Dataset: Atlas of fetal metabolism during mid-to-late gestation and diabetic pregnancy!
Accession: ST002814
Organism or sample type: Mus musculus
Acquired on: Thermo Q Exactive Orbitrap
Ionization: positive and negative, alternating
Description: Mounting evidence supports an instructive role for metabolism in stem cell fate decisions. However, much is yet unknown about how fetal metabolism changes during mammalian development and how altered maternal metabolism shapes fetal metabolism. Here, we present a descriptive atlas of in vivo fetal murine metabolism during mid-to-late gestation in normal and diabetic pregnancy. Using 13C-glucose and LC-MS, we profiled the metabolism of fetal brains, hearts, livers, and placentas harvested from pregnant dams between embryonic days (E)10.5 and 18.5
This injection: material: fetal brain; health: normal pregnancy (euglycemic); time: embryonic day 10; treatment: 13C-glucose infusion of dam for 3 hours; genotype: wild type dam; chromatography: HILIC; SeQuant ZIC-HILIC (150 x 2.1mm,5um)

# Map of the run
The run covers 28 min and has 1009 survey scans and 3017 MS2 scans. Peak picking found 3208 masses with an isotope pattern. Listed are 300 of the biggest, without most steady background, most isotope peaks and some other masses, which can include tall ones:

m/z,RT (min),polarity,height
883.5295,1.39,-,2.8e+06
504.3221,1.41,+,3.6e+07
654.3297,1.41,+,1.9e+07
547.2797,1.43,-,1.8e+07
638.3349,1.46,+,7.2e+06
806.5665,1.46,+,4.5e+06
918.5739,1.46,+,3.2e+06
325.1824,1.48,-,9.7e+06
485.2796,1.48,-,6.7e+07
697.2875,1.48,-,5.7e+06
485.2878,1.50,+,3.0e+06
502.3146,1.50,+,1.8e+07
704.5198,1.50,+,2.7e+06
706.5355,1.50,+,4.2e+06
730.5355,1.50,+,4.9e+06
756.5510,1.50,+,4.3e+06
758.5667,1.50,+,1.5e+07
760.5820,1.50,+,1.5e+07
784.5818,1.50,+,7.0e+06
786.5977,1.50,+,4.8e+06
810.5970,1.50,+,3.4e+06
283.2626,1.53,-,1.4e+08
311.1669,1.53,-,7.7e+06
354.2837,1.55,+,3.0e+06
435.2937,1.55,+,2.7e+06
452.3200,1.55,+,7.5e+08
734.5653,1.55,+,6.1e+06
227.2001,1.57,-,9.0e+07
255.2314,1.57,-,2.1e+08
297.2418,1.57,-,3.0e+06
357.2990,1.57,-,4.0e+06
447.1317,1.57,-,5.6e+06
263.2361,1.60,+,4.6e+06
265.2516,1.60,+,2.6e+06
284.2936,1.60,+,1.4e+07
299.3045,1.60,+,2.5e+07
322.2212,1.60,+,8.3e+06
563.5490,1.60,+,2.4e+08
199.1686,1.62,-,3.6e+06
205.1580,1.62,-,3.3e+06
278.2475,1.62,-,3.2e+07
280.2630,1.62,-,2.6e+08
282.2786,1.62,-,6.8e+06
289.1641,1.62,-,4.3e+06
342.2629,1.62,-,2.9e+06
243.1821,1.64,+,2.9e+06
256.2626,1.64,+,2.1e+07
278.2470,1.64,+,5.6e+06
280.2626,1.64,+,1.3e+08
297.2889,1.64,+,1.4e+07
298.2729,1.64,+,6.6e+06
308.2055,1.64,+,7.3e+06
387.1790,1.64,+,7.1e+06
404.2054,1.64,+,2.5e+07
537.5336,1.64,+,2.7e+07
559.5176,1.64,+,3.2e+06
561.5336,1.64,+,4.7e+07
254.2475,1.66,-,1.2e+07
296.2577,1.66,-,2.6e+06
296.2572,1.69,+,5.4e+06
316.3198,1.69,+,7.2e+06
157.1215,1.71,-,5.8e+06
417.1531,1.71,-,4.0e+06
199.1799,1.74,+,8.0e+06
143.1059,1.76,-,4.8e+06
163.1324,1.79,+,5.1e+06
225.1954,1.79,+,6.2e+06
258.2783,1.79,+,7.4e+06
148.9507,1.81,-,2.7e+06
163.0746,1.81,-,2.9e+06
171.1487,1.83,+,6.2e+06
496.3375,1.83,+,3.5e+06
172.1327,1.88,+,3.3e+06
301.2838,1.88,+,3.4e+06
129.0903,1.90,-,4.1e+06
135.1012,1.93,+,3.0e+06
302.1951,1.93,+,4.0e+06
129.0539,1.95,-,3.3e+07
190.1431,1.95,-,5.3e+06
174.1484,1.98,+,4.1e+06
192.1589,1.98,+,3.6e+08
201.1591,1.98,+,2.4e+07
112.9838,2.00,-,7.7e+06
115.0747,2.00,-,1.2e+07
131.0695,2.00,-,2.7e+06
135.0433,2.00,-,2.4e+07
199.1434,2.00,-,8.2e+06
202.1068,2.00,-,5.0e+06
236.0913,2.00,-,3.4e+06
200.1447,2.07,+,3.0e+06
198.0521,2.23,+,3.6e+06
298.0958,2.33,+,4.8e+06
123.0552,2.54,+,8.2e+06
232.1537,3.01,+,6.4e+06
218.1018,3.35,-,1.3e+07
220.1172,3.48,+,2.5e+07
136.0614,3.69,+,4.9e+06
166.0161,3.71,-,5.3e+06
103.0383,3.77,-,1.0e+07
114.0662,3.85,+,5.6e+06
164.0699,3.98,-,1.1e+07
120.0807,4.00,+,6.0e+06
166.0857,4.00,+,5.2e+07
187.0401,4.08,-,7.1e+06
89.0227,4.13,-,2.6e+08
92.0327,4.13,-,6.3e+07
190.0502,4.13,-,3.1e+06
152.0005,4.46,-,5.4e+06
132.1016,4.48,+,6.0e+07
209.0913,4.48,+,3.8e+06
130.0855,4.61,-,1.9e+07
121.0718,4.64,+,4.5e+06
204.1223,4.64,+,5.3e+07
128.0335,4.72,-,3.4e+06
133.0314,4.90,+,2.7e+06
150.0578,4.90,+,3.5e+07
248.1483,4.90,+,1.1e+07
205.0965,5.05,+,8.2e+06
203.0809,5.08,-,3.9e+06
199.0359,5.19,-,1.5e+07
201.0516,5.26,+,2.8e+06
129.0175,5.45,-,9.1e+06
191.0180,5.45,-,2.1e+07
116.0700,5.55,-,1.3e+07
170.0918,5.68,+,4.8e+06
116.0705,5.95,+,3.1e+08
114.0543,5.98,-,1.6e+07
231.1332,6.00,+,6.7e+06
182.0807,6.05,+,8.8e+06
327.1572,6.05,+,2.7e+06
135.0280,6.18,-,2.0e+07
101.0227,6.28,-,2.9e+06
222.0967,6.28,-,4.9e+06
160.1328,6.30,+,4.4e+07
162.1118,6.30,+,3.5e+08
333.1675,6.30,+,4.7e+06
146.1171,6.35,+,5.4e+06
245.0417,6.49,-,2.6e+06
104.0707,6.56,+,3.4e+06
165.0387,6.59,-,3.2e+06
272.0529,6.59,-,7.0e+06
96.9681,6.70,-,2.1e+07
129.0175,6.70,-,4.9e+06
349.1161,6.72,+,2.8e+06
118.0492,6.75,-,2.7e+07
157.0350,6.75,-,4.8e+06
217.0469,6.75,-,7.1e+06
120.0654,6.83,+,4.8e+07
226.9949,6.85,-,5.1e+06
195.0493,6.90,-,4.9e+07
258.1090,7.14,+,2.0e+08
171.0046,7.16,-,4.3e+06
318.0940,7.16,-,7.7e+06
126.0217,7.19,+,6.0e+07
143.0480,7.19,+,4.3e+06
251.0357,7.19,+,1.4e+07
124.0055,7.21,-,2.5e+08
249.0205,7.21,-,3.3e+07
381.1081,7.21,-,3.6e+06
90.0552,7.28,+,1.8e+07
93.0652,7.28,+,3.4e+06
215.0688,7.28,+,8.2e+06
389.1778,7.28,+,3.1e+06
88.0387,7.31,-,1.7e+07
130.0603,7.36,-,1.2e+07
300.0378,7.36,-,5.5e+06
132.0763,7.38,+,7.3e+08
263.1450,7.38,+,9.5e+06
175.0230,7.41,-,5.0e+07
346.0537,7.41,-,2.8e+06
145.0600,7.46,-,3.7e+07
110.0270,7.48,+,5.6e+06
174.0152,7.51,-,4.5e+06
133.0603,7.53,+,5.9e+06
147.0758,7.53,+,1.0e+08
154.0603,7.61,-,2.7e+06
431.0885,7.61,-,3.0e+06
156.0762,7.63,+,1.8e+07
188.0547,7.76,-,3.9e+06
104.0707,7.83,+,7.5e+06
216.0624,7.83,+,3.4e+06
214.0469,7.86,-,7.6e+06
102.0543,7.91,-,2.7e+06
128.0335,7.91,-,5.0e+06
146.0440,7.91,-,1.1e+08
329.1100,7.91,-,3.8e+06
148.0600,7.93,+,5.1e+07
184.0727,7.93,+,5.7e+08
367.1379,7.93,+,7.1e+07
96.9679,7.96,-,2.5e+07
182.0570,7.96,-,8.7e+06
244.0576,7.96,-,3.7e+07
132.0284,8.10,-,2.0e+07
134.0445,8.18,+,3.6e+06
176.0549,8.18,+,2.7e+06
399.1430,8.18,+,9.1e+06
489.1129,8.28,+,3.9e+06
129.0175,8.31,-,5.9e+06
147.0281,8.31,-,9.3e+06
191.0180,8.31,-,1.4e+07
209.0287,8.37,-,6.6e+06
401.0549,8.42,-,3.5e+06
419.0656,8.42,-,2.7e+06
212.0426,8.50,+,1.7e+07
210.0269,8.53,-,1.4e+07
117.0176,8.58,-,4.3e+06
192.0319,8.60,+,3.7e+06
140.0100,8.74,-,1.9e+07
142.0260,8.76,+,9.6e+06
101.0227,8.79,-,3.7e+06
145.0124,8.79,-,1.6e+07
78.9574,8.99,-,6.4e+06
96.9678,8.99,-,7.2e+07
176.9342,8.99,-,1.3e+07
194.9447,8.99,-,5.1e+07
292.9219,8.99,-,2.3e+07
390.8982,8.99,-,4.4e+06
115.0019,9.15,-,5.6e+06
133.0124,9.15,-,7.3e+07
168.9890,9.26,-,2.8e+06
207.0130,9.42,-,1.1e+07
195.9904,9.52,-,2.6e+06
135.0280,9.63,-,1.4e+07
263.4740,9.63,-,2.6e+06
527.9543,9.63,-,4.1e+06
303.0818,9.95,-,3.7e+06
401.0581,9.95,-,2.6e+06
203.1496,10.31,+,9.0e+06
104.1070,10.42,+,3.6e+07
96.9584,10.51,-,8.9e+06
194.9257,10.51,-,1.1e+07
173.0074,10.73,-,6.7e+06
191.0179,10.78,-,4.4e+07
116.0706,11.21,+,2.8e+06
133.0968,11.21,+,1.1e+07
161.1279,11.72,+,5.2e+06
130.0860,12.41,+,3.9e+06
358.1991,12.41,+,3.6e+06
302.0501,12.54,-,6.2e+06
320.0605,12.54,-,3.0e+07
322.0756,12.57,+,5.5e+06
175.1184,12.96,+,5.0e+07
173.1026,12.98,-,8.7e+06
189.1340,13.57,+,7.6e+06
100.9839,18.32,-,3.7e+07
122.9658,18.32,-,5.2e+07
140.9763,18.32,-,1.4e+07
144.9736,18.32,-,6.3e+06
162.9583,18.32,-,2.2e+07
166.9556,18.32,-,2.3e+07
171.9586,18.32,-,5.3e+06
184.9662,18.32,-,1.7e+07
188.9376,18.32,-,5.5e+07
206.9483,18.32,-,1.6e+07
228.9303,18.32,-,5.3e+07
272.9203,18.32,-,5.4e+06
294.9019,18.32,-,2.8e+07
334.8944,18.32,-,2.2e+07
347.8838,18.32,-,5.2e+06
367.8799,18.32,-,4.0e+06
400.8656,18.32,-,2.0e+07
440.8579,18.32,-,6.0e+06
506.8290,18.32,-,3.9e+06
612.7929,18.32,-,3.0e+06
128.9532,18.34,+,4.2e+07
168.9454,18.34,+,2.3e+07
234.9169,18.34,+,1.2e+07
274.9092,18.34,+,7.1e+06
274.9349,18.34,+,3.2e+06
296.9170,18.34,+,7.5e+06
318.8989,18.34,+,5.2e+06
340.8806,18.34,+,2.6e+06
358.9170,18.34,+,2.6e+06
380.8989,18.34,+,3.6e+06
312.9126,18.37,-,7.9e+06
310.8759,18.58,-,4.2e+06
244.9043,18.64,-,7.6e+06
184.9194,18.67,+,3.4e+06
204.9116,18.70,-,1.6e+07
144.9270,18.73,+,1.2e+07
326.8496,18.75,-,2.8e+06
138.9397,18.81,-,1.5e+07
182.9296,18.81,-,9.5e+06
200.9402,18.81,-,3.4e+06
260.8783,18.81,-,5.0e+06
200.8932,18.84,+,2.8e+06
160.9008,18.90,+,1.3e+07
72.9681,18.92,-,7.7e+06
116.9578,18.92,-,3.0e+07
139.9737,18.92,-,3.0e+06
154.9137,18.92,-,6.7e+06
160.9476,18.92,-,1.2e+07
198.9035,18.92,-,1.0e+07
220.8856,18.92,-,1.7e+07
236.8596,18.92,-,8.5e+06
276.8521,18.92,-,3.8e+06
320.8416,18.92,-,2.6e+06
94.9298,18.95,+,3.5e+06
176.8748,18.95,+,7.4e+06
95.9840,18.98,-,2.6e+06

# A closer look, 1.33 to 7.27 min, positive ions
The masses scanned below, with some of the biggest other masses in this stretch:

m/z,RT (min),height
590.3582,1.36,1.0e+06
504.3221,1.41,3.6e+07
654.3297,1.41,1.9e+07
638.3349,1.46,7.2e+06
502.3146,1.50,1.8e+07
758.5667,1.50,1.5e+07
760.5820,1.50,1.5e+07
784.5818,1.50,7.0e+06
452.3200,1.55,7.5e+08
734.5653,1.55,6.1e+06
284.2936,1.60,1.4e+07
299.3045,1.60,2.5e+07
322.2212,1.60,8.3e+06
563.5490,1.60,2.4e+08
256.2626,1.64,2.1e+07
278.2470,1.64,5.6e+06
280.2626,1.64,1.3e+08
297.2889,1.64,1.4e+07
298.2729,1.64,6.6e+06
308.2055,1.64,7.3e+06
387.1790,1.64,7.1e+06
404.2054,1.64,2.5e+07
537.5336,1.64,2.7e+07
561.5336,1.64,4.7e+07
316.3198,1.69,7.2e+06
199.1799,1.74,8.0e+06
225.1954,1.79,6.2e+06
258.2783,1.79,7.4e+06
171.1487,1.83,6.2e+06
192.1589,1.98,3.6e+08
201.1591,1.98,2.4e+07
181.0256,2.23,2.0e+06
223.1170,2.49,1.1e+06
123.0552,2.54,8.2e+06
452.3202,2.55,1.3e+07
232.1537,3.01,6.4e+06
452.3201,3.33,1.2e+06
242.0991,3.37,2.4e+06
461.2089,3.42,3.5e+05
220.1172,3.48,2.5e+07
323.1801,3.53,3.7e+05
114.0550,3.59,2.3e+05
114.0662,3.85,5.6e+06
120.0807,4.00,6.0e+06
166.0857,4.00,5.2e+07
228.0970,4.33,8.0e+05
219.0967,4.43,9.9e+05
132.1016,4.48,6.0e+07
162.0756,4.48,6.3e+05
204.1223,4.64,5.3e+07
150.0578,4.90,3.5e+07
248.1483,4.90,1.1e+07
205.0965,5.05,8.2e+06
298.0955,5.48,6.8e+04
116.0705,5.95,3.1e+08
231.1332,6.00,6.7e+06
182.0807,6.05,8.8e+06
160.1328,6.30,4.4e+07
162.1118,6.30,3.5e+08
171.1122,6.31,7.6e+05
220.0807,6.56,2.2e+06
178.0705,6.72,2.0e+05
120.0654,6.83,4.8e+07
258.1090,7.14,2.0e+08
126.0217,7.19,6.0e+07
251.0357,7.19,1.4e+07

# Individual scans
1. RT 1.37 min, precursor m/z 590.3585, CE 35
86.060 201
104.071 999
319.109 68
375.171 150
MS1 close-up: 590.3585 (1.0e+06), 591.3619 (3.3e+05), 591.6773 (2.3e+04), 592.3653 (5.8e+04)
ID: Formula only (level 4): C33H52NO6P, [M+H]+.
Peaks: 86.060 C4H8NO+; 104.071 C4H10NO2+; 319.109 C17H20O4P+; 375.171 C21H28O4P+

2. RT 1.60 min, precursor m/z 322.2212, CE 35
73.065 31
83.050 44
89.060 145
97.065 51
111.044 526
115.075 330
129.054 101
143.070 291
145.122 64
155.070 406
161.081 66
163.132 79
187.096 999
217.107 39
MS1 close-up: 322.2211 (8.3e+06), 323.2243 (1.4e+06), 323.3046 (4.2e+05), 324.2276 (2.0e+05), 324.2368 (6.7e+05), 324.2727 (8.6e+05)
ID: Composition C15H32NO6+; not identified further. Confidence 1.00.
Peaks: 83.050 C5H7O+; 89.060 C4H9O2+; 97.065 C6H9O+; 111.044 C6H7O2+; 115.075 C6H11O2+; 129.054 C6H9O3+; 143.070 C7H11O3+; 145.122 C8H17O2+; 155.070 C8H11O3+; 161.081 C7H13O4+; 163.132 C8H19O3+

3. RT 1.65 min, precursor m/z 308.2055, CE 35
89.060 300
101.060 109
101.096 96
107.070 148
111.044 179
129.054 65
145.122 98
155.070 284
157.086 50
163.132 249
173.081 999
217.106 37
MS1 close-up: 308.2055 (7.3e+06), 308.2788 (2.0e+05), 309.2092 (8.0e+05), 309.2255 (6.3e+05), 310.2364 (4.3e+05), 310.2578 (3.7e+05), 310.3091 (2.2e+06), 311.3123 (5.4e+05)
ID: Composition C14H30NO6+; not identified further. Confidence 1.00.
Peaks: 89.060 C4H9O2+; 101.060 C5H9O2+; 101.096 C6H13O+; 107.070 C4H11O3+; 111.044 C6H7O2+; 129.054 C6H9O3+; 145.122 C8H17O2+; 155.070 C8H11O3+; 157.086 C8H13O3+; 163.132 C8H19O3+

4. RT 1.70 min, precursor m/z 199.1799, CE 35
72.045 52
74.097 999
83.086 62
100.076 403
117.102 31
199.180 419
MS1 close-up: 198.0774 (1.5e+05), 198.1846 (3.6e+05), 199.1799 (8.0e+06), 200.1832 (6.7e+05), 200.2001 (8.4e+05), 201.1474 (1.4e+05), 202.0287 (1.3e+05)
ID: Ion C11H23N2O+, likely [M+H]+ of C11H22N2O; structure open. Confidence 0.96. Likely class: Organic carbonic acids and derivatives.
Structure candidates for C11H22N2O [M+H]+, most likely first: 3-cyclohexyl-1,1-diethylurea, CCN(CC)C(=O)NC1CCCCC1 (20%); something else (80%)
Peaks: 72.045 C3H6NO+; 74.097 C4H12N+; 83.086 C6H11+; 100.076 C5H10NO+ (loss of C6H13N); 199.180 C11H23N2O+ (precursor)

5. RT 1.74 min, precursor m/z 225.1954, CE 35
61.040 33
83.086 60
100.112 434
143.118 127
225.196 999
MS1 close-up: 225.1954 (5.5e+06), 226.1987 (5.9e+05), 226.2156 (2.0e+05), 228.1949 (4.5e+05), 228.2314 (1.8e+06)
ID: Dicyclohexylurea, O=C(NC1CCCCC1)NC1CCCCC1; C13H24N2O, [M+H]+. No standard was run. Confidence 0.97. Likely class: Organic carbonic acids and derivatives.
Structure candidates for C13H24N2O [M+H]+, most likely first: Dicyclohexylurea, O=C(NC1CCCCC1)NC1CCCCC1 (97%); something else (3%)
Peaks: 83.086 C6H11+; 100.112 C6H14N+; 143.118 C7H15N2O+ (loss of C6H10); 225.196 C13H25N2O+ (precursor)

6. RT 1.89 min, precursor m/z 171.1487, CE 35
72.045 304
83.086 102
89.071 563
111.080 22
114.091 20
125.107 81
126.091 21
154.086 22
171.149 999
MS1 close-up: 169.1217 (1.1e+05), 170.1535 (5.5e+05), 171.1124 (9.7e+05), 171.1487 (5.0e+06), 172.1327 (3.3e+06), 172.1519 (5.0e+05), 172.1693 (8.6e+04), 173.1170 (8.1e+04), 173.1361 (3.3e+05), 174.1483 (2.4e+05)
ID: Ion C9H19N2O+, likely [M+H]+ of C9H18N2O; structure open. Confidence 0.88.
Structure candidates for C9H18N2O [M+H]+, most likely first: 3-Cyclohexyl-1,1-dimethylurea, CN(C)C(=O)NC1CCCCC1 (27%); something else (73%)
Peaks: 72.045 C3H6NO+ (loss of C6H13N); 83.086 C6H11+ (loss of C3H8N2O); 89.071 C3H9N2O+ (loss of C6H10); 125.107 C7H13N2+ (loss of C2H6O); 171.149 C9H19N2O+ (precursor)

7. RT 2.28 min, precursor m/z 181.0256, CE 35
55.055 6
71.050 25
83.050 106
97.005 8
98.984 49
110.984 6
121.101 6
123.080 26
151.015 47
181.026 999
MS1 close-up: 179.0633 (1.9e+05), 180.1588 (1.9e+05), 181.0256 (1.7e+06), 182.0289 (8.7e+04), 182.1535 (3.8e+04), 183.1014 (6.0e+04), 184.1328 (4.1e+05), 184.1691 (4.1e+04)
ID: Composition C5H10O5P+; not identified further. Confidence 0.96.
Structure candidates for C5H9O5P [M+H]+, most likely first: O=P12OCC(CO)(CO1)CO2 (31%); O=P1(O)OCC2(COC2)CO1 (in silico) (6%); something else (63%)
Peaks: 55.055 C4H7+; 71.050 C4H7O+; 83.050 C5H7O+ (loss of H3PO4); 97.005 CH6O3P+ (loss of C4H4O2); 98.984 H4O4P+ (loss of C5H6O); 110.984 CH4O4P+ (loss of C4H6O); 151.015 C4H8O4P+ (loss of CH2O); 181.026 C5H10O5P+ (precursor)

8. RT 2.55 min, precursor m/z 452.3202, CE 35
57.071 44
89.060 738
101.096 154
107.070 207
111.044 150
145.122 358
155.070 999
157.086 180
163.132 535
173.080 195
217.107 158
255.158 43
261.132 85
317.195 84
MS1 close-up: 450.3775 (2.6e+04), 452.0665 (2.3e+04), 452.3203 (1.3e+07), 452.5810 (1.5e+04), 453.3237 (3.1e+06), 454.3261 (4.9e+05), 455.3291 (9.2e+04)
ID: Likely Bis[2-(2-butoxyethoxy)ethyl] hexandioate, CCCCOCCOCCOC(=O)CCCCC(=O)OCCOCCOCCCC (C22H42O8, [M+NH4]+). Confidence 0.71.
Structure candidates for C22H42O8 [M+NH4]+, most likely first: Bis[2-(2-butoxyethoxy)ethyl] hexandioate, CCCCOCCOCCOC(=O)CCCCC(=O)OCCOCCOCCCC (71%); bis[2-(2-butoxyethoxy)ethyl] 2-propylpropanedioate, CCCCOCCOCCOC(=O)C(CCC)C(=O)OCCOCCOCCCC (3%); something else (26%)
Peaks: 57.071 C4H9+; 89.060 C4H9O2+; 101.096 C6H13O+; 107.070 C4H11O3+; 111.044 C6H7O2+; 145.122 C8H17O2+; 155.070 C8H11O3+; 157.086 C8H13O3+; 163.132 C8H19O3+; 173.080 C8H13O4+; 217.107 C10H17O5+

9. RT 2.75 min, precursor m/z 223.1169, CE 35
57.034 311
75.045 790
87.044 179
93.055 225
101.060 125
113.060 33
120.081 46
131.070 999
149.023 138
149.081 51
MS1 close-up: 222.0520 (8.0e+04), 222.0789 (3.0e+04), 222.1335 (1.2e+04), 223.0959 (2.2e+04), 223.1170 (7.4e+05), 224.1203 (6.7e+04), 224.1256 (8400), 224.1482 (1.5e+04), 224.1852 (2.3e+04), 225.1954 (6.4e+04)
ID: Ion C9H19O6+, likely [M+H]+ of C9H18O6; structure open. Confidence 0.99.
Structure candidates for C9H18O6 [M+H]+, most likely first: OCC(O)COCC1COC(CO)CO1 (16%); OCC(O)COCC(O)COCC1CO1 (in silico) (7%); 3-[3-hydroxy-2-(oxiran-2-ylmethoxy)propoxy]propane-1,2-diol, OCC(O)COCC(CO)OCC1CO1 (7%); OCC(O)COCC1COCC(CO)O1 (4%); something else (66%)
Peaks: 57.034 C3H5O+; 75.045 C3H7O2+; 87.044 C4H7O2+; 93.055 C3H9O3+; 101.060 C5H9O2+; 131.070 C6H11O3+ (loss of C3H8O3); 149.081 C6H13O4+ (loss of C3H6O2)

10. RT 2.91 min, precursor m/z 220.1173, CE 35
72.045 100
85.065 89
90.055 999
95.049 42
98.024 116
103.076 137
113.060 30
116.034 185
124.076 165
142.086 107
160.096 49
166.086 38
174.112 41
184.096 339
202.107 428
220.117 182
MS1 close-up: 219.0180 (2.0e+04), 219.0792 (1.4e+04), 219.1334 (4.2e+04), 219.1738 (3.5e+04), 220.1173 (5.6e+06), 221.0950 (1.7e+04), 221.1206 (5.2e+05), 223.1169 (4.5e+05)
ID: C9H17NO5, seen as [M+H]+. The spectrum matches pantothenic acid, CC(C)(CO)C(O)C(=O)NCCC(=O)O (MSI level 2). Class: Organooxygen compounds.
Peaks: 72.045 C3H6NO+; 85.065 C5H9O+; 90.055 C3H8NO2+; 95.049 C6H7O+; 98.024 C4H4NO2+; 103.076 C5H11O2+; 113.060 C6H9O2+; 116.034 C4H6NO3+; 124.076 C7H10NO+; 142.086 C7H12NO2+ (loss of C2H6O3); 160.096 C7H14NO3+ (loss of C2H4O2); 166.086 C9H12NO2+ (loss of 3 H2O); 174.112 C8H16NO3+ (loss of CH2O2); 184.096 C9H14NO3+ (loss of 2 H2O); 202.107 C9H16NO4+ (loss of H2O); 220.117 C9H18NO5+ (precursor)

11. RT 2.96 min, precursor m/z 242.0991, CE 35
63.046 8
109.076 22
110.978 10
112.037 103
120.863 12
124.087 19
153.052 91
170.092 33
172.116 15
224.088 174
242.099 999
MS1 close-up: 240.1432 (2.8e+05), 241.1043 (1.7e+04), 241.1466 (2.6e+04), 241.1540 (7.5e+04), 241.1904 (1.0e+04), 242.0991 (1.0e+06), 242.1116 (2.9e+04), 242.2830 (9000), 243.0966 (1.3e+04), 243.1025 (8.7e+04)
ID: Likely pantothenic acid, CC(C)(CO)C(O)C(=O)NCCC(=O)O (C9H17NO5, [M+Na]+). Confidence 0.83.
Structure candidates for C9H17NO5 [M+Na]+, most likely first: pantothenic acid, CC(C)(CO)C(O)C(=O)NCCC(=O)O (83%); something else (17%)
Peaks: 112.037 C3H7NNaO2+; 153.052 C6H10NaO3+ (loss of C3H7NO2); 224.088 C9H15NNaO4+ (loss of H2O); 242.099 C9H17NNaO5+ (precursor)

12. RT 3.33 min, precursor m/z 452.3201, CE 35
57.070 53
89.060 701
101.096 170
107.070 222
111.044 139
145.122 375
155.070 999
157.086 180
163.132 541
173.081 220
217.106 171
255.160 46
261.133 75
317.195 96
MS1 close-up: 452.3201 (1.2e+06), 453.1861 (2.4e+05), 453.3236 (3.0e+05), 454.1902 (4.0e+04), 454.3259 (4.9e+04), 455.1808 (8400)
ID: Likely Bis[2-(2-butoxyethoxy)ethyl] hexandioate, CCCCOCCOCCOC(=O)CCCCC(=O)OCCOCCOCCCC (C22H42O8, [M+NH4]+). Confidence 0.71.
Structure candidates for C22H42O8 [M+NH4]+, most likely first: Bis[2-(2-butoxyethoxy)ethyl] hexandioate, CCCCOCCOCCOC(=O)CCCCC(=O)OCCOCCOCCCC (71%); bis[2-(2-butoxyethoxy)ethyl] 2-propylpropanedioate, CCCCOCCOCCOC(=O)C(CCC)C(=O)OCCOCCOCCCC (3%); something else (26%)
Peaks: 57.070 C4H9+; 89.060 C4H9O2+; 101.096 C6H13O+; 107.070 C4H11O3+; 111.044 C6H7O2+; 145.122 C8H17O2+; 155.070 C8H11O3+; 157.086 C8H13O3+; 163.132 C8H19O3+; 173.081 C8H13O4+; 217.106 C10H17O5+

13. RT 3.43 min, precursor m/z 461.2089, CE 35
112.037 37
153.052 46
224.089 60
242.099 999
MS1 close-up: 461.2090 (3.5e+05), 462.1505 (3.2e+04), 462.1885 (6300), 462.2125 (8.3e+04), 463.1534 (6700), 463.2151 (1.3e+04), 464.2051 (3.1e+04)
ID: This mass peaks at the same time as that of scan 10, and the two masses fit one molecule, C9H17NO5, as [M+H]+ there and [2M+Na]+ here. The ion is then C18H34N2NaO10+.
Peaks: 224.089 C9H15NNaO4+; 242.099 C9H17NNaO5+

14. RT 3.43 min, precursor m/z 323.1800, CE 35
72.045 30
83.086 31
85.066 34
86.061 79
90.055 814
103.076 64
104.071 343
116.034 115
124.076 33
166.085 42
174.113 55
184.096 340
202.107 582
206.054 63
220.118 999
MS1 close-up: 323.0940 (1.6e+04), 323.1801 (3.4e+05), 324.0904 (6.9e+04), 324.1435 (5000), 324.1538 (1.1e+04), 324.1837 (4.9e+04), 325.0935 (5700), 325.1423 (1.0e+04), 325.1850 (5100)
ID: Fragments with one fitting formula: 116.034 C4H6NO3+, 104.071 C4H10NO2+, 103.076 C5H11O2+, 90.055 C3H8NO2+, 86.061 C4H8NO+. Formula candidates: C13H27N2O7+, score 0.39.

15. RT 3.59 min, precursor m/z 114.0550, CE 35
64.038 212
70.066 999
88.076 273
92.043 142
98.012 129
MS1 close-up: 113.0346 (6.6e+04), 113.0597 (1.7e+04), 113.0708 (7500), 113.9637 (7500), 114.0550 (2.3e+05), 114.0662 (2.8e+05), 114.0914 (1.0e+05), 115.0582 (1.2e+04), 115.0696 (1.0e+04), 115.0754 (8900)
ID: Composition C5H8NO2+; not identified further. Confidence 0.92.
Structure candidates for C5H7NO2 [M+H]+, most likely first: 3,4-Dihydro-2H-pyrrole-5-carboxylic acid, O=C(O)C1=NCCC1 (11%); something else (89%)
Peaks: 70.066 C4H8N+ (loss of CO2)

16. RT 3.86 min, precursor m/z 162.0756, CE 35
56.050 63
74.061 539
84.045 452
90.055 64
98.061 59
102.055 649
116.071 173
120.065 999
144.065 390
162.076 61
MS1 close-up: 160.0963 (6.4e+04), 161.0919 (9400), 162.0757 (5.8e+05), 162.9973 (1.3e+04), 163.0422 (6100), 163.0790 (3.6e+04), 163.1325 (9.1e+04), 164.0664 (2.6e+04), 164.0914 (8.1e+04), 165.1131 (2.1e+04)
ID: Ion C6H12NO4+, likely [M+H]+ of C6H11NO4; structure open. Confidence 0.99. Likely class: Carboxylic acids and derivatives.
Structure candidates for C6H11NO4 [M+H]+, most likely first: N-acetyl-threonine, CC(=O)NC(C(=O)O)C(C)O (35%); something else (65%)
Peaks: 56.050 C3H6N+; 74.061 C3H8NO+ (loss of C3H4O3); 84.045 C4H6NO+ (loss of C2H6O3); 90.055 C3H8NO2+ (loss of C3H4O2); 98.061 C5H8NO+ (loss of CH2O2 + H2O); 102.055 C4H8NO2+ (loss of C2H4O2); 116.071 C5H10NO2+ (loss of CH2O2); 120.065 C4H10NO3+ (loss of C2H2O); 144.065 C6H10NO3+ (loss of H2O); 162.076 C6H12NO4+ (precursor)

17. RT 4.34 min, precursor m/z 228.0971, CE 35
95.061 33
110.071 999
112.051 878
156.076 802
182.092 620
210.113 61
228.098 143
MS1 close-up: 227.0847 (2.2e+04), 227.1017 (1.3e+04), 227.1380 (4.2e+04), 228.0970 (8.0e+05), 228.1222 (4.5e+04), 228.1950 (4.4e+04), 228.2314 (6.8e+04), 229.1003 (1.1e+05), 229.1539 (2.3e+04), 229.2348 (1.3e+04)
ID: Ion C9H14N3O4+, likely [M+H]+ of C9H13N3O4; structure open. Confidence 0.97. Likely class: Pyrimidine nucleosides.
Structure candidates for C9H13N3O4 [M+H]+, most likely first: Deoxycytidine, N=c1ccn(C2CC(O)C(CO)O2)c(O)n1 (38%); Nc1ccn(C2COC(CO)CO2)c(=O)n1 (4%); something else (58%)
Peaks: 110.071 C5H8N3+; 112.051 C4H6N3O+; 156.076 C6H10N3O2+ (loss of C3H4O2); 182.092 C8H12N3O2+ (loss of CH2O2); 228.098 C9H14N3O4+ (precursor)

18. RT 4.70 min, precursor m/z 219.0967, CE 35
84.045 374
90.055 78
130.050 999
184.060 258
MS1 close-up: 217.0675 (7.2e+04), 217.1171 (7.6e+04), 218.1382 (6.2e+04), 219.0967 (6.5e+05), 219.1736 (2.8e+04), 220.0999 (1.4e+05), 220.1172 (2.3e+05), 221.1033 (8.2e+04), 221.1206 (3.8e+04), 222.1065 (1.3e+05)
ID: Ion C8H15N2O5+, likely [M+H]+ of C8H14N2O5; structure open. Confidence 0.98. Likely class: Carboxylic acids and derivatives.
Structure candidates for C8H14N2O5 [M+H]+, most likely first: N-lactoylglutamine, CC(O)C(=O)NC(CCC(N)=O)C(=O)O (49%); something else (51%)
Peaks: 84.045 C4H6NO+; 90.055 C3H8NO2+; 130.050 C5H8NO3+ (loss of C3H7NO2); 184.060 C8H10NO4+ (loss of H2O + NH3)

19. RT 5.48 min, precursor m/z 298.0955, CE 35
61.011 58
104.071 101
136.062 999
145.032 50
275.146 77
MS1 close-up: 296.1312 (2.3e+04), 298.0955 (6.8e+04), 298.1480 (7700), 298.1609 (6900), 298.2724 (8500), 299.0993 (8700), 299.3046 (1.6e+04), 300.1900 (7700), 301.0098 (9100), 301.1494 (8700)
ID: Composition C11H16N5O3S+; not identified further. Confidence 0.99.
Peaks: 61.011 C2H5S+; 104.071 C4H10NO2+; 136.062 C5H6N5+; 145.032 C6H9O2S+

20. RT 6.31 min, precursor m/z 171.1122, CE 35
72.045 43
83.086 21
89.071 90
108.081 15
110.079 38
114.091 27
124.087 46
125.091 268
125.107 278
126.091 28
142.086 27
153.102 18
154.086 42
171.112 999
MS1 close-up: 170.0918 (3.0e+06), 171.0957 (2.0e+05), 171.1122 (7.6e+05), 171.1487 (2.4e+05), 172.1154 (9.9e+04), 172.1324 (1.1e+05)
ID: Ion C8H15N2O2+, likely [M+H]+ of C8H14N2O2; structure open. Confidence 0.86. Likely class: Carboxylic acids and derivatives.
Structure candidates for C8H14N2O2 [M+H]+, most likely first: 2-(2-cyanoethylamino)-3-methylbutanoic acid, CC(C)C(NCCC#N)C(=O)O (6%); 2-methyl-5-propan-2-yl-2,5-dihydropyrazine-3,6-diol, CC1N=C(O)C(C(C)C)N=C1O (4%); CC1=NCCCCC(C(=O)O)N1 (4%); something else (86%)
Peaks: 72.045 C3H6NO+ (loss of C5H9NO); 83.086 C6H11+ (loss of C2H4N2O2); 89.071 C3H9N2O+ (loss of C5H6O); 108.081 C7H10N+ (loss of CH5NO2); 114.091 C6H12NO+ (loss of C2H3NO); 125.107 C7H13N2+ (loss of CH2O2); 142.086 C7H12NO2+ (loss of CH3N); 153.102 C8H13N2O+ (loss of H2O); 154.086 C8H12NO2+ (loss of NH3); 171.112 C8H15N2O2+ (precursor)

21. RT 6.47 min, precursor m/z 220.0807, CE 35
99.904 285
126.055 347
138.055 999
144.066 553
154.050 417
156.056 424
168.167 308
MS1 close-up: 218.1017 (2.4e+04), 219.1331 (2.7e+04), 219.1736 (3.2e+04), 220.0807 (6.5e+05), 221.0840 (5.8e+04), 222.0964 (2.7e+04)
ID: Composition C8H14NO6+; not identified further. Confidence 0.99.
Peaks: 126.055 C6H8NO2+ (loss of C2H6O4); 138.055 C7H8NO2+; 144.066 C6H10NO3+ (loss of C2H4O3); 154.050 C7H8NO3+

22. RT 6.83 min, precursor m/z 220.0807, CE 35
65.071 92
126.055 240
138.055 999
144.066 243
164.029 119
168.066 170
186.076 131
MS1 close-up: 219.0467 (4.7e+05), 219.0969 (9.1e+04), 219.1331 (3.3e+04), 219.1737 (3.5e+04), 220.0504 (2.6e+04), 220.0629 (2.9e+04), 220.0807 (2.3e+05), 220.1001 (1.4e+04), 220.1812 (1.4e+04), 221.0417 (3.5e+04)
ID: Composition C8H14NO6+; not identified further. Confidence 0.97. Likely class: Organooxygen compounds.
Structure candidates for C8H15NO7 [M+H-H2O]+, most likely first: CC(=O)NC1C(OO)OC(CO)C(O)C1O (11%); CC(=O)NC1C(O)OC(CO)C(O)C1OO (in silico) (3%); something else (86%)
Peaks: 126.055 C6H8NO2+ (loss of C2H6O4); 138.055 C7H8NO2+; 144.066 C6H10NO3+ (loss of C2H4O3)

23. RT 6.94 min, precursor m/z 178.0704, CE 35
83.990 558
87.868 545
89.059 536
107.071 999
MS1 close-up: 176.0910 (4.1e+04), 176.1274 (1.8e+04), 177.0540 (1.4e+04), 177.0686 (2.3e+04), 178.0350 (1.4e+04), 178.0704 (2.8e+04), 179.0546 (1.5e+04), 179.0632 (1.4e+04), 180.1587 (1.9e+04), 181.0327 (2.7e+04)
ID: Composition C6H12NO5+; not identified further. Confidence 0.91.
Peaks: 89.059 C4H9O2+ (loss of C2H3NO3); 107.071 C4H11O3+ (loss of C2HNO2)

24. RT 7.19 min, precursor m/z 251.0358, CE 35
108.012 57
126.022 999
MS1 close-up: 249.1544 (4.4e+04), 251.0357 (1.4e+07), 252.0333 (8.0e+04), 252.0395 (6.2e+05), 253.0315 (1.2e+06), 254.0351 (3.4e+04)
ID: Composition C4H15N2O6S2+; not identified further. Confidence 0.94.
Peaks: 108.012 C2H6NO2S+; 126.022 C2H8NO3S+

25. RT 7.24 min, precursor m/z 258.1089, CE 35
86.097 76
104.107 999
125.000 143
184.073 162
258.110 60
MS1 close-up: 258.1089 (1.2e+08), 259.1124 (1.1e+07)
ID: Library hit: Glycero-3-phosphocholine; C8H20NO6P; [M+H]+; C[N+](C)(C)CCOP(=O)([O-])OCC(O)CO. Belongs to Lipids and lipid-like molecules > Glycerophospholipids.
Peaks: 86.097 C5H12N+; 104.107 C5H14NO+; 125.000 C2H6O4P+; 184.073 C5H15NO4P+ (loss of C3H6O2); 258.110 C8H21NO6P+ (precursor)

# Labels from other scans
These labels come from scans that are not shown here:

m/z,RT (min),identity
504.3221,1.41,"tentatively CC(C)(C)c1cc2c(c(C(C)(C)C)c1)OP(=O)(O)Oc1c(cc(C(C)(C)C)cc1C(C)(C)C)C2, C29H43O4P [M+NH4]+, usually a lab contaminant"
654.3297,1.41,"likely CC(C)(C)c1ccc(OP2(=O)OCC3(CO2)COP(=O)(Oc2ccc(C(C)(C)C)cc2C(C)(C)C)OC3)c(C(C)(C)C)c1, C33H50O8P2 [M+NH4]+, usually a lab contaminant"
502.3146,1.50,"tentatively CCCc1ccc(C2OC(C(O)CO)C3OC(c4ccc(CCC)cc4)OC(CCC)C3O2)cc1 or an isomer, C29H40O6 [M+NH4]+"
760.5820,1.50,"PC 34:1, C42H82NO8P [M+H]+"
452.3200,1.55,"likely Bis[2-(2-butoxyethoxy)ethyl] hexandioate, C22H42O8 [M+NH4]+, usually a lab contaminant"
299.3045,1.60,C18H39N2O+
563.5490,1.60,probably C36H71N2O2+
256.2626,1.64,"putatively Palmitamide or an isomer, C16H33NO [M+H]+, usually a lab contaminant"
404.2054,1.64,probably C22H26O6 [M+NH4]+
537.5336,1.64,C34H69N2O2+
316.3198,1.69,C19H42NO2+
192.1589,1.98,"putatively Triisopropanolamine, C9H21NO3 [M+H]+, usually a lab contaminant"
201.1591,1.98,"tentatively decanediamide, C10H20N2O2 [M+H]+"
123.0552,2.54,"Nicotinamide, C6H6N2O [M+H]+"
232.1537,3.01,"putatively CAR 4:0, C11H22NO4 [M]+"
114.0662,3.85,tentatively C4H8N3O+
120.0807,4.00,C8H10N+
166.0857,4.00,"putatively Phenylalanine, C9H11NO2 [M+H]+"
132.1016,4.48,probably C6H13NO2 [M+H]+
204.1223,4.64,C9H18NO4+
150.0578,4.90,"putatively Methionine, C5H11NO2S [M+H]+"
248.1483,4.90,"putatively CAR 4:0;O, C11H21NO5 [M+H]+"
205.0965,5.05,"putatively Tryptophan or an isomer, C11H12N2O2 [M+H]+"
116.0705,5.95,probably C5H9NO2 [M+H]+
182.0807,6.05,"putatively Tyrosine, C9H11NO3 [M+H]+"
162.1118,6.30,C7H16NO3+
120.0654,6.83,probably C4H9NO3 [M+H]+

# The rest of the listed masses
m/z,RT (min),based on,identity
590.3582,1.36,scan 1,probably C33H52NO6P [M+H]+
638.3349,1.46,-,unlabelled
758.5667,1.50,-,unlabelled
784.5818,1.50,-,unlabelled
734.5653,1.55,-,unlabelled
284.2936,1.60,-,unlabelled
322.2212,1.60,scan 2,C15H32NO6+
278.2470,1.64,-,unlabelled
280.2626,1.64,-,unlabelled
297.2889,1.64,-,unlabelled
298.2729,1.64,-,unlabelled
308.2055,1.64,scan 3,C14H30NO6+
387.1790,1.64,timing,probably [M+H]+ of the molecule that gives 404.2054 (C22H26O6)
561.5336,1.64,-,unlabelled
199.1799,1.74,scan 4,probably C11H22N2O [M+H]+
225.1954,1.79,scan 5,"Dicyclohexylurea, C13H24N2O [M+H]+, usually a lab contaminant"
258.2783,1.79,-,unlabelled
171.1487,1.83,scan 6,probably C9H18N2O [M+H]+
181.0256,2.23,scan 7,C5H10O5P+
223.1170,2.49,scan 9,probably C9H18O6 [M+H]+
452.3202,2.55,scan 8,"likely Bis[2-(2-butoxyethoxy)ethyl] hexandioate, C22H42O8 [M+NH4]+, usually a lab contaminant"
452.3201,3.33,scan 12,"likely Bis[2-(2-butoxyethoxy)ethyl] hexandioate, C22H42O8 [M+NH4]+, usually a lab contaminant"
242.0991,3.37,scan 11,"likely pantothenic acid, C9H17NO5 [M+Na]+"
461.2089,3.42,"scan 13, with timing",probably [2M+Na]+ of the molecule that gives 220.1172 (putatively pantothenic acid)
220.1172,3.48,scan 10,"putatively pantothenic acid, C9H17NO5 [M+H]+"
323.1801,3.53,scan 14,unlabelled
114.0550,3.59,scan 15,C5H8NO2+
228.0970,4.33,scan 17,probably C9H13N3O4 [M+H]+
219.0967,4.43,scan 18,probably C8H14N2O5 [M+H]+
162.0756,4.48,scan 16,probably C6H11NO4 [M+H]+
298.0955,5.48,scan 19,C11H16N5O3S+
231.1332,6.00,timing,probably [2M+H]+ of the molecule that gives 116.0705 (C5H9NO2)
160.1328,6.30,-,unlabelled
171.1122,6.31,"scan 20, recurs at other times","probably C8H14N2O2 [M+H]+ (perhaps background, or a peak's tail)"
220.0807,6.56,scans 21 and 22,C8H14NO6+
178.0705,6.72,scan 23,C6H12NO5+
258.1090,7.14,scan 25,"putatively Glycero-3-phosphocholine, C8H20NO6P [M+H]+"
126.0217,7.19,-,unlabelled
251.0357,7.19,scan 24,C4H15N2O6S2+

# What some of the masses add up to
- At 1.64 min, 2 masses probably come from one molecule, C22H26O6: 404.2054 [M+NH4]+ and 387.1790 [M+H]+.
- At 3.48 min, 2 masses probably come from one molecule, putatively pantothenic acid (C9H17NO5): 220.1172 [M+H]+ and 461.2089 [2M+Na]+.
- At 5.95 min, 2 masses probably come from one molecule, C5H9NO2: 116.0705 [M+H]+ and 231.1332 [2M+H]+.